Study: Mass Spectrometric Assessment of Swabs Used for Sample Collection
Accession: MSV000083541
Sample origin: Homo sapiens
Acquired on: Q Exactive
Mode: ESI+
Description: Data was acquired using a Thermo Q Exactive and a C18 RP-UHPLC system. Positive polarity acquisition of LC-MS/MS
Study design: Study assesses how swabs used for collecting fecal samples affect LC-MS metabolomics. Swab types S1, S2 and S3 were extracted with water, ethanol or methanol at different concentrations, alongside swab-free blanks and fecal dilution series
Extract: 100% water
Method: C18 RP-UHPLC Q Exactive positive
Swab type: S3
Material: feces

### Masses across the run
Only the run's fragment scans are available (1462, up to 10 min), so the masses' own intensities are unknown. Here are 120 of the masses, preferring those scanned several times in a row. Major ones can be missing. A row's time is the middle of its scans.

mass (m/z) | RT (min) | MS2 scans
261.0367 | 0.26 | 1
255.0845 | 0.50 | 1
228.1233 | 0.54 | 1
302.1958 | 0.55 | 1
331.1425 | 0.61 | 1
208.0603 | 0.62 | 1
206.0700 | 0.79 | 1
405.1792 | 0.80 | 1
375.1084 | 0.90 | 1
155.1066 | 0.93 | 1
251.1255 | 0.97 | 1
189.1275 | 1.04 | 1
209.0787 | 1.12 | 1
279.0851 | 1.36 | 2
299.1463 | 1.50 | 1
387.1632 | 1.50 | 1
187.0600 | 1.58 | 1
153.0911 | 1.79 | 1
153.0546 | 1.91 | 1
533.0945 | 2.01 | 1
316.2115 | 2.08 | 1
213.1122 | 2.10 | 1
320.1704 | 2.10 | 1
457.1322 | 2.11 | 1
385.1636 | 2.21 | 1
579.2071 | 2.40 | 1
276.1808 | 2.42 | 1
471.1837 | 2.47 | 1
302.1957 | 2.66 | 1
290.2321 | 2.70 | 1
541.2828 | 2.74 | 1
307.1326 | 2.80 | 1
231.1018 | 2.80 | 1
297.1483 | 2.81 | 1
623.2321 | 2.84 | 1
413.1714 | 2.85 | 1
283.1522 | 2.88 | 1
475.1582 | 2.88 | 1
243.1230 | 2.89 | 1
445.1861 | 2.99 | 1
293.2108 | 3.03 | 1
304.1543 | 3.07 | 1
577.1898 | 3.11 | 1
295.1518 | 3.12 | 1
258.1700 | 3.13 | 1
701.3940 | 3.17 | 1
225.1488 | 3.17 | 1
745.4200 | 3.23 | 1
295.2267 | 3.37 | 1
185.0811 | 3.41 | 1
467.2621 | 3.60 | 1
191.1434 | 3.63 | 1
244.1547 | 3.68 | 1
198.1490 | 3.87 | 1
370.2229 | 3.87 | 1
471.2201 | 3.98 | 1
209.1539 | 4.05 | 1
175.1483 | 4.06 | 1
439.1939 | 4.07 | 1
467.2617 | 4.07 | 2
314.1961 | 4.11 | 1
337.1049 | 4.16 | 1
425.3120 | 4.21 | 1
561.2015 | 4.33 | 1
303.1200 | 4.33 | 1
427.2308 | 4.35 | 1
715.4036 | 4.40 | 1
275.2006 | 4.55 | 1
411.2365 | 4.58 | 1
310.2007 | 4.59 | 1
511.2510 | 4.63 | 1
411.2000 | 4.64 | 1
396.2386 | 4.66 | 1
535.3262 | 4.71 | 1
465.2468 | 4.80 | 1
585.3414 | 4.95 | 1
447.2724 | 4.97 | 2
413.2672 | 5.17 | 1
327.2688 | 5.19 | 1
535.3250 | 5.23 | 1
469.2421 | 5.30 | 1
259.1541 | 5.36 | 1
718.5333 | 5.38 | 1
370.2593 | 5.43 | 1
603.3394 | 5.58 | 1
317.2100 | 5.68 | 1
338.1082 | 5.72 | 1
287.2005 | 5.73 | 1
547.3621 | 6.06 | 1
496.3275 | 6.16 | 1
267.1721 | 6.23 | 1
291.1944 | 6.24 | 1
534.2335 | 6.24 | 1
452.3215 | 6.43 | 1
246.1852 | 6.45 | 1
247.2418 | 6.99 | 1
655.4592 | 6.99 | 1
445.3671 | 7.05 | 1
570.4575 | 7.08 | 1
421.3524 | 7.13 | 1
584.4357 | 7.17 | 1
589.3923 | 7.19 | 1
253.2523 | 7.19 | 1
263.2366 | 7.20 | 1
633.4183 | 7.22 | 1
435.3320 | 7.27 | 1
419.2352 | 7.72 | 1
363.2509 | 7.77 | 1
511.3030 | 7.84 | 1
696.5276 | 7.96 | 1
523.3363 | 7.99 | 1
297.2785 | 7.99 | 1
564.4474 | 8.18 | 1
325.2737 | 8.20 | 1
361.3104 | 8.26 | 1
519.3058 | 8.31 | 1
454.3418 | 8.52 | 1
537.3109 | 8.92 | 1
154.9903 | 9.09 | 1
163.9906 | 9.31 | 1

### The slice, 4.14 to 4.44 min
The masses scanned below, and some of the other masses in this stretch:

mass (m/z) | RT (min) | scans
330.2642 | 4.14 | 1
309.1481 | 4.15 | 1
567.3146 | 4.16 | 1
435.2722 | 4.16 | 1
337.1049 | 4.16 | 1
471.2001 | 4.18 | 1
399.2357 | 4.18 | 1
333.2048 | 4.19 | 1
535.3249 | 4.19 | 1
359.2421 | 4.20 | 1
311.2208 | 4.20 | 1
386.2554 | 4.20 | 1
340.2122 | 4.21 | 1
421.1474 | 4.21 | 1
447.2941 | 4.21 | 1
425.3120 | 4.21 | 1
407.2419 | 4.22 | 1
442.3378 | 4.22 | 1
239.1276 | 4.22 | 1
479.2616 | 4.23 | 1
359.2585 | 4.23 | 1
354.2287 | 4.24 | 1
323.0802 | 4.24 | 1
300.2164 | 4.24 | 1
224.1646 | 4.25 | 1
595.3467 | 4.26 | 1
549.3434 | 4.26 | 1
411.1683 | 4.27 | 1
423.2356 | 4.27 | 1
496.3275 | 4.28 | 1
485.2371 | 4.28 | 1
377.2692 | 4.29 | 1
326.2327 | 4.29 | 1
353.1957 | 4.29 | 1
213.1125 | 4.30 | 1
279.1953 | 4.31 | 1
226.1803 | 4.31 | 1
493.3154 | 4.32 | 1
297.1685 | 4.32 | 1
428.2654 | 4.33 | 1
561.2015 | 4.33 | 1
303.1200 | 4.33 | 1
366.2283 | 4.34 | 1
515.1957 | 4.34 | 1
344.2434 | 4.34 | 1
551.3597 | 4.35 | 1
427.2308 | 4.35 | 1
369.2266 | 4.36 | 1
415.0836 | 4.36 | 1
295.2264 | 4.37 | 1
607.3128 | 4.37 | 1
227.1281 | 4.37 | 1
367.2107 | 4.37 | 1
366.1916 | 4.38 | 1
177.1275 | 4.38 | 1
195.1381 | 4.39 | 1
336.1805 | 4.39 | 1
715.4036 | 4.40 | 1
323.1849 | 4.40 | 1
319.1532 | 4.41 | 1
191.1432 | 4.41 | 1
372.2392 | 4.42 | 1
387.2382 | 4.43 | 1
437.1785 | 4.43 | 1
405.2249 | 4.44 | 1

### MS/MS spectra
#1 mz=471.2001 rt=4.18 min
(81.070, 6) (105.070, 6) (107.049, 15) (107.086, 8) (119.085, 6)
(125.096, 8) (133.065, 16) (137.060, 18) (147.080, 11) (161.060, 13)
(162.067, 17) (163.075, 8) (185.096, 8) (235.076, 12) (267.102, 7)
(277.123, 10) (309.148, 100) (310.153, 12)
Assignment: Best ion formula, uncertain: C26H31O8+.
Fragment ions: 81.070 = C6H9+; 105.070 = C8H9+; 107.049 = C7H7O+; 107.086 = C8H11+; 119.085 = C9H11+; 125.096 = C8H13O+; 133.065 = C9H9O+; 137.060 = C8H9O2+; 147.080 = C10H11O+; 161.060 = C10H9O2+; 162.067 = C10H10O2+•; 163.075 = C10H11O2+; 185.096 = C13H13O+; 235.076 = C16H11O2+; 267.102 = C17H15O3+; 277.123 = C19H17O2+; 309.148 = C20H21O3+

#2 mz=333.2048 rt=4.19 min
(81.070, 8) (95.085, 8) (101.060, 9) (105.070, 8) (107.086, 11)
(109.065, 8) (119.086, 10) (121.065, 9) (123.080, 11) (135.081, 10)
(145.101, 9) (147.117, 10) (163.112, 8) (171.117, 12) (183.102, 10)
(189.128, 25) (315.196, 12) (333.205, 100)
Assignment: The ion is C20H29O4+.
Fragment ions: 81.070 = C6H9+; 95.085 = C7H11+; 101.060 = C5H9O2+; 105.070 = C8H9+; 107.086 = C8H11+; 109.065 = C7H9O+; 119.086 = C9H11+; 121.065 = C8H9O+; 123.080 = C8H11O+; 135.081 = C9H11O+; 145.101 = C11H13+; 147.117 = C11H15+; 163.112 = C11H15O+; 171.117 = C13H15+; 183.102 = C10H15O3+; 189.128 = C13H17O+; 315.196 = C20H27O3+ (H2O lost); 333.205 = C20H29O4+ (precursor)

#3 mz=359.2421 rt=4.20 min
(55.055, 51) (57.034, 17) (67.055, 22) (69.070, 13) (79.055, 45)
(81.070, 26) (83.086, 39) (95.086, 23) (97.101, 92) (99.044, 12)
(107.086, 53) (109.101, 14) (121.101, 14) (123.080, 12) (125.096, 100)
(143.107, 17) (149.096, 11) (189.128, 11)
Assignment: Best ion formula, uncertain: C19H35O6+. This ion alone may not settle the call.
Fragment ions: 55.055 = C4H7+; 57.034 = C3H5O+; 67.055 = C5H7+; 69.070 = C5H9+; 79.055 = C6H7+; 81.070 = C6H9+; 83.086 = C6H11+; 95.086 = C7H11+; 97.101 = C7H13+; 99.044 = C5H7O2+; 107.086 = C8H11+; 109.101 = C8H13+; 121.101 = C9H13+; 123.080 = C8H11O+; 125.096 = C8H13O+; 143.107 = C8H15O2+; 149.096 = C10H13O+; 189.128 = C13H17O+

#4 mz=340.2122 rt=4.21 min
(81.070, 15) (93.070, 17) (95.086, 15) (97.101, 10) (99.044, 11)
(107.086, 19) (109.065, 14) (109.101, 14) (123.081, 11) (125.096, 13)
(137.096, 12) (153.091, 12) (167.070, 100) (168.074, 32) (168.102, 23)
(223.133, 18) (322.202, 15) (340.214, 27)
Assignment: The ion is C18H30NO5+.
Fragment ions: 81.070 = C6H9+; 93.070 = C7H9+; 95.086 = C7H11+; 97.101 = C7H13+; 99.044 = C5H7O2+; 107.086 = C8H11+; 109.065 = C7H9O+; 109.101 = C8H13+; 123.081 = C8H11O+; 125.096 = C8H13O+; 137.096 = C9H13O+; 153.091 = C9H13O2+; 167.070 = C9H11O3+; 168.102 = C9H14NO2+; 223.133 = C13H19O3+; 322.202 = C18H28NO4+ (H2O lost); 340.214 = C18H30NO5+ (precursor)

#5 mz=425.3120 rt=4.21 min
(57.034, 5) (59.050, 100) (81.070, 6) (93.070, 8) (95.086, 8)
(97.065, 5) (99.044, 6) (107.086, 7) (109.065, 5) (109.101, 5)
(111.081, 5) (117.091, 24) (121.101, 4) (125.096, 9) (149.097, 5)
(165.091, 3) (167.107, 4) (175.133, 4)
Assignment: Likely PPG (7), CC(O)COC(C)COC(C)COC(C)COC(C)COC(C)COC(C)CO (C21H44O8, [M+H]+).
Candidates for C21H44O8 [M+H]+, with the chance of each: PPG (7), CC(O)COC(C)COC(C)COC(C)COC(C)COC(C)COC(C)CO (0.79); none of these (0.21)
Fragment ions: 57.034 = C3H5O+; 59.050 = C3H7O+; 81.070 = C6H9+; 93.070 = C7H9+; 95.086 = C7H11+; 97.065 = C6H9O+; 99.044 = C5H7O2+; 107.086 = C8H11+; 109.065 = C7H9O+; 109.101 = C8H13+; 111.081 = C7H11O+; 117.091 = C6H13O2+; 121.101 = C9H13+; 125.096 = C8H13O+; 149.097 = C10H13O+; 167.107 = C10H15O2+; 175.133 = C9H19O3+

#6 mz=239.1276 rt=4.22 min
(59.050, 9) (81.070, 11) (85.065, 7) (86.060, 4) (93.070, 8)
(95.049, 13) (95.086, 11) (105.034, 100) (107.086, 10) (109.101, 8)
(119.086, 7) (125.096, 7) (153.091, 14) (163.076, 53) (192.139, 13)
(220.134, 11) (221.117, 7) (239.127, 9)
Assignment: C13H19O4+; most likely C13H18O4 as [M+H]+. No structure assigned. Class: Benzene and substituted derivatives.
Fragment ions: 59.050 = C3H7O+; 81.070 = C6H9+; 85.065 = C5H9O+; 93.070 = C7H9+; 95.049 = C6H7O+; 95.086 = C7H11+; 105.034 = C7H5O+; 107.086 = C8H11+; 109.101 = C8H13+; 119.086 = C9H11+; 125.096 = C8H13O+; 153.091 = C9H13O2+ (C4H6O2 lost); 163.076 = C10H11O2+ (C3H8O2 lost); 221.117 = C13H17O3+ (H2O lost); 239.127 = C13H19O4+ (precursor)

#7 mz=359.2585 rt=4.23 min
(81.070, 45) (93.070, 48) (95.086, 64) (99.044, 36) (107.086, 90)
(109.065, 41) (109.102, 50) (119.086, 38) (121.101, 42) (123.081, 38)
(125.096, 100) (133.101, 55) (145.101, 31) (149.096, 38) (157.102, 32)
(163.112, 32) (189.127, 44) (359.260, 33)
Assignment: Best ion formula, uncertain: C23H35O3+.
Fragment ions: 81.070 = C6H9+; 93.070 = C7H9+; 95.086 = C7H11+; 99.044 = C5H7O2+; 107.086 = C8H11+; 109.065 = C7H9O+; 109.102 = C8H13+; 119.086 = C9H11+; 121.101 = C9H13+; 123.081 = C8H11O+; 125.096 = C8H13O+; 133.101 = C10H13+; 145.101 = C11H13+; 149.096 = C10H13O+; 157.102 = C12H13+; 163.112 = C11H15O+; 189.127 = C13H17O+; 359.260 = C23H35O3+ (precursor)

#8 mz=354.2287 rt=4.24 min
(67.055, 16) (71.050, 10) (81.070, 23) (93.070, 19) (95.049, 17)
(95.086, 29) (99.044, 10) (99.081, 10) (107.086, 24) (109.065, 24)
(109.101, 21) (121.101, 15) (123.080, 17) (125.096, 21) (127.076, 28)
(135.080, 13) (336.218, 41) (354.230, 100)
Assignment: Best ion formula, uncertain: C19H32NO5+. This scan alone may not settle the call.
Fragment ions: 67.055 = C5H7+; 71.050 = C4H7O+; 81.070 = C6H9+; 93.070 = C7H9+; 95.049 = C6H7O+; 95.086 = C7H11+; 99.044 = C5H7O2+; 99.081 = C6H11O+; 107.086 = C8H11+; 109.065 = C7H9O+; 109.101 = C8H13+; 121.101 = C9H13+; 123.080 = C8H11O+; 125.096 = C8H13O+; 127.076 = C7H11O2+; 135.080 = C9H11O+; 336.218 = C19H30NO4+ (H2O lost); 354.230 = C19H32NO5+ (precursor)

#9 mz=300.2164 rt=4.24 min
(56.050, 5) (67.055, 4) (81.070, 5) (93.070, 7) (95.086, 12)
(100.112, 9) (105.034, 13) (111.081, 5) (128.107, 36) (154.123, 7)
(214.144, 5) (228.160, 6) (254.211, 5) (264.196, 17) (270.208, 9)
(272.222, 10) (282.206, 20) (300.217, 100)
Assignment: Best ion formula, uncertain: C16H30NO4+.
Fragment ions: 56.050 = C3H6N+; 67.055 = C5H7+; 81.070 = C6H9+; 93.070 = C7H9+; 95.086 = C7H11+; 100.112 = C6H14N+; 105.034 = C7H5O+; 111.081 = C7H11O+; 128.107 = C7H14NO+; 154.123 = C9H16NO+; 214.144 = C11H20NO3+ (C5H10O lost); 228.160 = C12H22NO3+ (C4H8O lost); 254.211 = C15H28NO2+ (CH2O2 lost); 264.196 = C16H26NO2+ (2 H2O lost); 270.208 = C15H28NO3+ (CH2O lost); 272.222 = C15H30NO3+ (CO lost); 282.206 = C16H28NO3+ (H2O lost); 300.217 = C16H30NO4+ (precursor)

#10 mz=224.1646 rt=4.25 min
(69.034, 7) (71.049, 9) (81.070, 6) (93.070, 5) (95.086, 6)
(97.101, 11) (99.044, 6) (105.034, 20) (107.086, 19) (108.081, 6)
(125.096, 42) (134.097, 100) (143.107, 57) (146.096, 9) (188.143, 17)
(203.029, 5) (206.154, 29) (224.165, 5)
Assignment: The ion is C13H22NO2+.
Fragment ions: 69.034 = C4H5O+; 71.049 = C4H7O+; 81.070 = C6H9+; 93.070 = C7H9+; 95.086 = C7H11+; 97.101 = C7H13+; 99.044 = C5H7O2+; 105.034 = C7H5O+; 107.086 = C8H11+; 108.081 = C7H10N+; 125.096 = C8H13O+ (C5H9NO lost); 134.097 = C9H12N+ (C4H10O2 lost); 143.107 = C8H15O2+ (C5H7N lost); 146.096 = C10H12N+; 188.143 = C13H18N+ (2 H2O lost); 206.154 = C13H20NO+ (H2O lost); 224.165 = C13H22NO2+ (precursor)

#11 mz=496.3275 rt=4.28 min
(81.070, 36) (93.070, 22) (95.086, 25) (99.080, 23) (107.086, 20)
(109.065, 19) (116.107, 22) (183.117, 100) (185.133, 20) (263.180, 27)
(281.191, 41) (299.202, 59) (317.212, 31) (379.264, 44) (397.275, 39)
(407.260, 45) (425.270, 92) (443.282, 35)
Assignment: Best ion formula, uncertain: C27H46NO7+.
Fragment ions: 81.070 = C6H9+; 93.070 = C7H9+; 95.086 = C7H11+; 99.080 = C6H11O+; 107.086 = C8H11+; 109.065 = C7H9O+; 116.107 = C6H14NO+; 183.117 = C14H15+; 185.133 = C14H17+; 263.180 = C20H23+; 317.212 = C20H29O3+; 379.264 = C26H35O2+; 397.275 = C26H37O3+; 407.260 = C27H35O3+; 425.270 = C27H37O4+; 443.282 = C27H39O5+ (2 H2O + NH3 lost)

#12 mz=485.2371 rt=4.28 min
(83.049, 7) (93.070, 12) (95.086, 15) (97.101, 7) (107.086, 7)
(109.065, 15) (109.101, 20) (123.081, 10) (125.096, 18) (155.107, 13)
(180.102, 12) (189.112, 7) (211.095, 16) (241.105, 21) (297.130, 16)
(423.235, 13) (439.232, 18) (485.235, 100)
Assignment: Mass differences fit CH2O2 to 439.232. By mass alone: 155.107 C9H15O2+, 125.096 C8H13O+, 123.081 C8H11O+, 109.101 C8H13+, 109.065 C7H9O+, 107.086 C8H11+, 97.101 C7H13+, 95.086 C7H11+, 93.070 C7H9+, 83.049 C5H7O+.

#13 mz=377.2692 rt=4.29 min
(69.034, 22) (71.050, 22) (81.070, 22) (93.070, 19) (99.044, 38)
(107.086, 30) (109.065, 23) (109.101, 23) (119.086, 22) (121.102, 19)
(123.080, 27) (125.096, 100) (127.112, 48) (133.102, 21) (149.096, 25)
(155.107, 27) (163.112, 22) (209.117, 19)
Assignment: Best ion formula, uncertain: C23H37O4+. This ion alone may not settle the call.
Fragment ions: 69.034 = C4H5O+; 71.050 = C4H7O+; 81.070 = C6H9+; 93.070 = C7H9+; 99.044 = C5H7O2+; 107.086 = C8H11+; 109.065 = C7H9O+; 109.101 = C8H13+; 119.086 = C9H11+; 121.102 = C9H13+; 123.080 = C8H11O+; 125.096 = C8H13O+; 127.112 = C8H15O+; 133.102 = C10H13+; 149.096 = C10H13O+; 155.107 = C9H15O2+; 163.112 = C11H15O+; 209.117 = C12H17O3+

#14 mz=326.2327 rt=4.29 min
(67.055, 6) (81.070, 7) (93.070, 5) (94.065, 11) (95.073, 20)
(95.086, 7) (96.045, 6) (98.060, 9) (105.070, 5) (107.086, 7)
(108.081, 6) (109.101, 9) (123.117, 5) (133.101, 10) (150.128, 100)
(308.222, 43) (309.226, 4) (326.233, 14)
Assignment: The ion is C18H32NO4+.
Fragment ions: 67.055 = C5H7+; 81.070 = C6H9+; 93.070 = C7H9+; 94.065 = C6H8N+; 95.086 = C7H11+; 96.045 = C5H6NO+; 98.060 = C5H8NO+; 105.070 = C8H9+; 107.086 = C8H11+; 108.081 = C7H10N+; 109.101 = C8H13+; 123.117 = C9H15+; 133.101 = C10H13+; 150.128 = C10H16N+; 308.222 = C18H30NO3+ (H2O lost); 326.233 = C18H32NO4+ (precursor)

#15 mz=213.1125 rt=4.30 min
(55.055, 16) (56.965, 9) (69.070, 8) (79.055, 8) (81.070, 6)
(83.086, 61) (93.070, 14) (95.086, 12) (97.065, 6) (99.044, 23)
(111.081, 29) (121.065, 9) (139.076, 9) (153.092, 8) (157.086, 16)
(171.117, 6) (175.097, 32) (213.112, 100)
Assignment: The ion is C11H17O4+.
Fragment ions: 55.055 = C4H7+; 69.070 = C5H9+; 79.055 = C6H7+; 81.070 = C6H9+; 83.086 = C6H11+; 93.070 = C7H9+; 95.086 = C7H11+; 97.065 = C6H9O+; 99.044 = C5H7O2+; 111.081 = C7H11O+; 121.065 = C8H9O+ (C3H8O3 lost); 139.076 = C8H11O2+ (C3H6O2 lost); 153.092 = C9H13O2+ (C2H4O2 lost); 157.086 = C8H13O3+ (C3H4O lost); 175.097 = C8H15O4+ (C3H2 lost); 213.112 = C11H17O4+ (precursor)

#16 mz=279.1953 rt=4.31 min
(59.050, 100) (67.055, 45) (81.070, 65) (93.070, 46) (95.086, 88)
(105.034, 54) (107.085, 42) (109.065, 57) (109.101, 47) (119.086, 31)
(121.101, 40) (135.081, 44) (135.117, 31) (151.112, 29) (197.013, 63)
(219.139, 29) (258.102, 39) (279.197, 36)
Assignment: C17H27O3+; most likely C17H26O3 as [M+H]+. No structure assigned.
Fragment ions: 59.050 = C3H7O+; 67.055 = C5H7+; 81.070 = C6H9+; 93.070 = C7H9+; 95.086 = C7H11+; 105.034 = C7H5O+; 107.085 = C8H11+; 109.065 = C7H9O+; 109.101 = C8H13+; 119.086 = C9H11+; 121.101 = C9H13+; 135.081 = C9H11O+; 135.117 = C10H15+; 151.112 = C10H15O+; 219.139 = C14H19O2+ (C3H8O lost); 279.197 = C17H27O3+ (precursor)

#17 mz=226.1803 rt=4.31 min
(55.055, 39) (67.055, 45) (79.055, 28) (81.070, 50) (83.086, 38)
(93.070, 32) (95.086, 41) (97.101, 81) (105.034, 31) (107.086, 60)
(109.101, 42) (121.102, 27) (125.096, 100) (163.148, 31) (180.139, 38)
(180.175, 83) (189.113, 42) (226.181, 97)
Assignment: The ion is C13H24NO2+.
Fragment ions: 55.055 = C4H7+; 67.055 = C5H7+; 79.055 = C6H7+; 81.070 = C6H9+; 83.086 = C6H11+; 93.070 = C7H9+; 95.086 = C7H11+; 97.101 = C7H13+; 105.034 = C7H5O+; 107.086 = C8H11+; 109.101 = C8H13+; 121.102 = C9H13+; 125.096 = C8H13O+; 163.148 = C12H19+ (CH5NO2 lost); 180.139 = C11H18NO+ (C2H6O lost); 180.175 = C12H22N+ (CH2O2 lost); 226.181 = C13H24NO2+ (precursor)

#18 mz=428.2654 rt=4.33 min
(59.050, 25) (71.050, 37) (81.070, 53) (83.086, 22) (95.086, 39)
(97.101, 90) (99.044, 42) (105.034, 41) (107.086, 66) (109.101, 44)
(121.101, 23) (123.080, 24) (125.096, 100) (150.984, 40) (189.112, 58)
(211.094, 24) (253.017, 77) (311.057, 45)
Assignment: By mass alone: 125.096 C8H13O+, 123.080 C8H11O+, 121.101 C9H13+, 109.101 C8H13+, 107.086 C8H11+, 99.044 C5H7O2+, 97.101 C7H13+, 95.086 C7H11+, 83.086 C6H11+, 81.070 C6H9+, 71.050 C4H7O+, 59.050 C3H7O+.

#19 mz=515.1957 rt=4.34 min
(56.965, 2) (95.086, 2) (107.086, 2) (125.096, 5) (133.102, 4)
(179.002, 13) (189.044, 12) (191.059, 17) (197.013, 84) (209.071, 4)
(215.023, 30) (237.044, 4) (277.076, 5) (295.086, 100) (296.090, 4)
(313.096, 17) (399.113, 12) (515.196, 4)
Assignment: Formula candidates: C25H31N4O6S+, score 0.10.

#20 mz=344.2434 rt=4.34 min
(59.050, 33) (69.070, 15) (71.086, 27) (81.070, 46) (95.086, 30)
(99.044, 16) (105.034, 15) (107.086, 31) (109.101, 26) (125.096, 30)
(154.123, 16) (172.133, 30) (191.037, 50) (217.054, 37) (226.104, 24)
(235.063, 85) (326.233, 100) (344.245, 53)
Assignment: Best ion formula, uncertain: C18H34NO5+.
Fragment ions: 59.050 = C3H7O+; 69.070 = C5H9+; 71.086 = C5H11+; 81.070 = C6H9+; 95.086 = C7H11+; 99.044 = C5H7O2+; 105.034 = C7H5O+; 107.086 = C8H11+; 109.101 = C8H13+; 125.096 = C8H13O+; 154.123 = C9H16NO+; 172.133 = C9H18NO2+; 326.233 = C18H32NO4+ (H2O lost); 344.245 = C18H34NO5+ (precursor)

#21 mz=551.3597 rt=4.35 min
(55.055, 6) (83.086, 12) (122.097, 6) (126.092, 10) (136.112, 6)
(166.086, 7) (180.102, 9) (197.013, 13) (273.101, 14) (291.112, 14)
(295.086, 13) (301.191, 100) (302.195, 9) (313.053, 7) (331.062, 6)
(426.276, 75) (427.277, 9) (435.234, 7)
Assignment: Best ion formula, uncertain: C32H47N4O4+.
Fragment ions: 55.055 = C4H7+; 83.086 = C6H11+; 122.097 = C8H12N+; 126.092 = C7H12NO+; 136.112 = C9H14N+; 166.086 = C9H12NO2+; 180.102 = C10H14NO2+; 273.101 = C15H15NO4+•; 291.112 = C18H15N2O2+; 295.086 = C17H13NO4+•; 301.191 = C18H25N2O2+; 426.276 = C25H36N3O3+

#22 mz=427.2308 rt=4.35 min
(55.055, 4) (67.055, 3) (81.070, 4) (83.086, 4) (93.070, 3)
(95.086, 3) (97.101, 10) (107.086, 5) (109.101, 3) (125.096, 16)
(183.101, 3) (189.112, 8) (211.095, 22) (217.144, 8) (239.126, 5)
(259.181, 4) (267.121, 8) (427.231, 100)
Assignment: Best ion formula, uncertain: C20H36NaO8+.
Fragment ions: 55.055 = C4H7+; 67.055 = C5H7+; 81.070 = C6H9+; 83.086 = C6H11+; 93.070 = C7H9+; 95.086 = C7H11+; 97.101 = C7H13+; 107.086 = C8H11+; 109.101 = C8H13+; 125.096 = C8H13O+; 189.112 = C9H17O4+; 211.095 = C9H16NaO4+; 217.144 = C11H21O4+; 239.126 = C11H20NaO4+; 267.121 = C12H20NaO5+; 427.231 = C20H36NaO8+ (precursor)

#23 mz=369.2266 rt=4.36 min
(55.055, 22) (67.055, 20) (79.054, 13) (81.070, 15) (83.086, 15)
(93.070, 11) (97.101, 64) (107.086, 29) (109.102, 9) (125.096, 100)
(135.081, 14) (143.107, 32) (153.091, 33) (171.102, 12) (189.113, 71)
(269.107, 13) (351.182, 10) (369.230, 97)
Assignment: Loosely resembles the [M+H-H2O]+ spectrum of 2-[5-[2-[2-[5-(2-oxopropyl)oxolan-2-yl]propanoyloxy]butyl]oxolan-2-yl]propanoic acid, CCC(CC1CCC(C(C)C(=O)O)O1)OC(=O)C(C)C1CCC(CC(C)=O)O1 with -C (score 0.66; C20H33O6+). Formula candidates: C20H33O6+, score 0.76. If C20H33O6+: fragment formulas: 189.113 C9H17O4+, 171.102 C9H15O3+, 153.091 C9H13O2+, 143.107 C8H15O2+, 135.081 C9H11O+, 125.096 C8H13O+, 109.102 C8H13+, 107.086 C8H11+, 97.101 C7H13+, 93.070 C7H9+, 83.086 C6H11+, 81.070 C6H9+, 79.054 C6H7+, 67.055 C5H7+, 55.055 C4H7+.

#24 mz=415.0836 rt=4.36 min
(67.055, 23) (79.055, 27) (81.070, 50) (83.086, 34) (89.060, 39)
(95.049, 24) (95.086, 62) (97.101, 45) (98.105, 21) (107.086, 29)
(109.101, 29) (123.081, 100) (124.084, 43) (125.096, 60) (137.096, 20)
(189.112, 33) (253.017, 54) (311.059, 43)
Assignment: By mass alone: 125.096 C8H13O+, 123.081 C8H11O+, 109.101 C8H13+, 107.086 C8H11+, 97.101 C7H13+, 95.086 C7H11+, 95.049 C6H7O+, 89.060 C4H9O2+, 83.086 C6H11+, 81.070 C6H9+, 79.055 C6H7+, 67.055 C5H7+. Often a marker: 89.060 (polyethylene glycol unit); isomers are possible.

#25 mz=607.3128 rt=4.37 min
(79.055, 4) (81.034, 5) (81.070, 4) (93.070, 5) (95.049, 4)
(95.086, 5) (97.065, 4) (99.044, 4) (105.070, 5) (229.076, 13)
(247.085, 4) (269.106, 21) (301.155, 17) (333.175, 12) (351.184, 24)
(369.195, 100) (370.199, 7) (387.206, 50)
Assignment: Best ion formula, uncertain: C33H43N4O7+. This scan alone may not settle the call.
Fragment ions: 79.055 = C6H7+; 81.034 = C5H5O+; 81.070 = C6H9+; 93.070 = C7H9+; 95.049 = C6H7O+; 95.086 = C7H11+; 97.065 = C6H9O+; 99.044 = C5H7O2+; 105.070 = C8H9+; 229.076 = C16H9N2+; 269.106 = C16H15NO3+•; 301.155 = C17H21N2O3+; 351.184 = C22H25NO3+•; 369.195 = C25H25N2O+; 387.206 = C25H27N2O2+

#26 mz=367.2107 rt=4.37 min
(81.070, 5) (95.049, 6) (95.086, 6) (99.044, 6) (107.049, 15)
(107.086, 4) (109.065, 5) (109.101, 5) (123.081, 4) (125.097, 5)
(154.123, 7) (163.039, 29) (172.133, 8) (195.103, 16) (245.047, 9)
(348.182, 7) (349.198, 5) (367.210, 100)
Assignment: By mass alone: 172.133 C9H18NO2+, 154.123 C9H16NO+, 125.097 C8H13O+, 123.081 C8H11O+, 109.101 C8H13+, 109.065 C7H9O+, 107.086 C8H11+, 107.049 C7H7O+, 99.044 C5H7O2+, 95.086 C7H11+, 95.049 C6H7O+, 81.070 C6H9+.

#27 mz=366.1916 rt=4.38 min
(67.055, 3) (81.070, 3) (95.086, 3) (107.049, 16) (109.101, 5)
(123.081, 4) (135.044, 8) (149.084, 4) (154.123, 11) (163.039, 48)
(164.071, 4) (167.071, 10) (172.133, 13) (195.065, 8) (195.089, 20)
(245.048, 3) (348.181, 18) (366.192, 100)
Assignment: Formula C19H27NO6 ([M+H]+), rings plus double bonds: 7. No structure assigned.
Fragment ions: 67.055 = C5H7+; 81.070 = C6H9+; 95.086 = C7H11+; 107.049 = C7H7O+; 109.101 = C8H13+; 123.081 = C8H11O+; 135.044 = C8H7O2+; 154.123 = C9H16NO+; 163.039 = C9H7O3+; 164.071 = C9H10NO2+; 167.071 = C9H11O3+; 172.133 = C9H18NO2+; 195.065 = C10H11O4+; 195.089 = C10H13NO3+•; 348.181 = C19H26NO5+ (H2O lost); 366.192 = C19H28NO6+ (precursor)

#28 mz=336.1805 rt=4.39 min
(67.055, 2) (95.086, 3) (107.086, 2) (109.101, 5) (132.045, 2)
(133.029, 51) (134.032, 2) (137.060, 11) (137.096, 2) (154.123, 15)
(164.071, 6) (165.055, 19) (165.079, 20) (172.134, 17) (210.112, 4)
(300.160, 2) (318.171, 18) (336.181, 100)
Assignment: C18H26NO5+; most likely C18H25NO5 as [M+H]+. No structure assigned.
Fragment ions: 67.055 = C5H7+; 95.086 = C7H11+; 107.086 = C8H11+; 109.101 = C8H13+; 132.045 = C8H6NO+; 133.029 = C8H5O2+; 137.060 = C8H9O2+; 154.123 = C9H16NO+; 164.071 = C9H10NO2+; 165.055 = C9H9O3+; 165.079 = C9H11NO2+•; 172.134 = C9H18NO2+; 210.112 = C11H16NO3+; 318.171 = C18H24NO4+ (H2O lost); 336.181 = C18H26NO5+ (precursor)

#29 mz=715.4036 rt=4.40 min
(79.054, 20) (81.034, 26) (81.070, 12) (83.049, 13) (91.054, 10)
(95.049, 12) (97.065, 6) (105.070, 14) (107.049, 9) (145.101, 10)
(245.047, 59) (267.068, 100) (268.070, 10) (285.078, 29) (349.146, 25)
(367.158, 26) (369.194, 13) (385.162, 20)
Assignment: By mass alone: 145.101 C11H13+, 107.049 C7H7O+, 105.070 C8H9+, 97.065 C6H9O+, 95.049 C6H7O+, 91.054 C7H7+, 83.049 C5H7O+, 81.070 C6H9+, 81.034 C5H5O+, 79.054 C6H7+.

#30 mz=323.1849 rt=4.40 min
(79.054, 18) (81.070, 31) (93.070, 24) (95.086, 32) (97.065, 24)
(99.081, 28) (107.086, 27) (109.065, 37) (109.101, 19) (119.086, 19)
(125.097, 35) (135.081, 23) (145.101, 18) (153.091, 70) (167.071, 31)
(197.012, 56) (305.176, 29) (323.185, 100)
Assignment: Best ion formula, uncertain: C18H27O5+. This scan alone may not settle the call.
Fragment ions: 79.054 = C6H7+; 81.070 = C6H9+; 93.070 = C7H9+; 95.086 = C7H11+; 97.065 = C6H9O+; 99.081 = C6H11O+; 107.086 = C8H11+; 109.065 = C7H9O+; 109.101 = C8H13+; 119.086 = C9H11+; 125.097 = C8H13O+; 135.081 = C9H11O+; 145.101 = C11H13+; 153.091 = C9H13O2+; 167.071 = C9H11O3+; 305.176 = C18H25O4+ (H2O lost); 323.185 = C18H27O5+ (precursor)

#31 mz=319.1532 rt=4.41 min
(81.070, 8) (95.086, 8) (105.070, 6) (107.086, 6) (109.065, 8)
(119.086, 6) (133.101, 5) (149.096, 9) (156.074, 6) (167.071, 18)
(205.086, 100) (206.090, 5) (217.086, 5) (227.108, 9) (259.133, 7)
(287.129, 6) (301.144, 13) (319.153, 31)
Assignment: The ion is C18H23O5+.
Fragment ions: 81.070 = C6H9+; 95.086 = C7H11+; 105.070 = C8H9+; 107.086 = C8H11+; 109.065 = C7H9O+; 119.086 = C9H11+; 133.101 = C10H13+; 149.096 = C10H13O+; 167.071 = C9H11O3+; 205.086 = C12H13O3+; 217.086 = C13H13O3+; 227.108 = C15H15O2+ (C3H8O3 lost); 259.133 = C16H19O3+ (C2H4O2 lost); 287.129 = C17H19O4+ (CH4O lost); 301.144 = C18H21O4+ (H2O lost); 319.153 = C18H23O5+ (precursor)

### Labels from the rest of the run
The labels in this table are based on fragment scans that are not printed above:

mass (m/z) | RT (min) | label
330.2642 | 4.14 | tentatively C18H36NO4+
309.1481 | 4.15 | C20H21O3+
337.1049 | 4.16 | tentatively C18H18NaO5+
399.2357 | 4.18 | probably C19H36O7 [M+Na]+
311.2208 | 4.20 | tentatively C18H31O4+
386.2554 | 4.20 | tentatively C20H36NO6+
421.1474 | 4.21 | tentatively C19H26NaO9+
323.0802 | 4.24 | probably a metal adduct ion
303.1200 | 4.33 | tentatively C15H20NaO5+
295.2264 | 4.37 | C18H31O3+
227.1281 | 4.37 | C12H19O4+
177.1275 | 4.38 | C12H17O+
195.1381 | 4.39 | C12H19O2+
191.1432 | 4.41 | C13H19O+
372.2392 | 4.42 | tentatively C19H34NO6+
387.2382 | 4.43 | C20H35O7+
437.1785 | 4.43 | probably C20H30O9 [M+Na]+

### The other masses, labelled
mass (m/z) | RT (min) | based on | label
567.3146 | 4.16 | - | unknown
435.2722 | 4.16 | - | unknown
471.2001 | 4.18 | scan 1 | tentatively C26H31O8+
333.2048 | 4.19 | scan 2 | C20H29O4+
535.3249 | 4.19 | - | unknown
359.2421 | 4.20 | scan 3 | tentatively C19H35O6+
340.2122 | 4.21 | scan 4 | C18H30NO5+
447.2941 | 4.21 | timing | probably [M+Na]+ of the molecule that gives 425.3120 (likely PPG (7)), usually a lab contaminant
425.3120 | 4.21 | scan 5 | likely PPG (7), C21H44O8 [M+H]+, usually a lab contaminant
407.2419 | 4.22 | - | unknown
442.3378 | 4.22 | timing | probably [M+NH4]+ of the molecule that gives 425.3120 (likely PPG (7)), usually a lab contaminant
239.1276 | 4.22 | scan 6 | probably C13H18O4 [M+H]+
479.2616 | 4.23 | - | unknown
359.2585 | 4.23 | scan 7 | tentatively C23H35O3+
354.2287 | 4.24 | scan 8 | tentatively C19H32NO5+
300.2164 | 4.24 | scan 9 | tentatively C16H30NO4+
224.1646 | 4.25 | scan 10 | C13H22NO2+
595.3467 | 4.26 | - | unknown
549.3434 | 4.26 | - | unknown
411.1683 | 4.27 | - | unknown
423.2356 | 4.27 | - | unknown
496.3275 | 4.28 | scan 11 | tentatively C27H46NO7+
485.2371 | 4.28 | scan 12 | unknown
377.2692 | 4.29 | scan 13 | tentatively C23H37O4+
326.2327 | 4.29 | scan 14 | C18H32NO4+
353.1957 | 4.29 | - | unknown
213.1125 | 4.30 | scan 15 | C11H17O4+
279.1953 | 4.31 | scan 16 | probably C17H26O3 [M+H]+
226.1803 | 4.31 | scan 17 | C13H24NO2+
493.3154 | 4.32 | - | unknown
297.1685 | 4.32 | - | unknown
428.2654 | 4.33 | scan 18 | unknown
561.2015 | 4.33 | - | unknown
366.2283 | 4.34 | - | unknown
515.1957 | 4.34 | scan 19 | unknown
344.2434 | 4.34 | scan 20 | tentatively C18H34NO5+
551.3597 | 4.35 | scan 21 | tentatively C32H47N4O4+
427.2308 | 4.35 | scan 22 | tentatively C20H36NaO8+
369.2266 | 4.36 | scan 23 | unknown
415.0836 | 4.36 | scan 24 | unknown
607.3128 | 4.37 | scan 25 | tentatively C33H43N4O7+
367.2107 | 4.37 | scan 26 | unknown
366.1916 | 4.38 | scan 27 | probably C19H27NO6 [M+H]+
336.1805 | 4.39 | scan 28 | probably C18H25NO5 [M+H]+
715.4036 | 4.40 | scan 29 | unknown
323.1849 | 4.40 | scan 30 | tentatively C18H27O5+
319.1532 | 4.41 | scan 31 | C18H23O5+
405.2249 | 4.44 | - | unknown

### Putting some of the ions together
- At 4.21 min, 3 masses probably come from one molecule, likely PPG (7) (C21H44O8), usually a lab contaminant: 425.3120 [M+H]+, 447.2941 [M+Na]+ and 442.3378 [M+NH4]+.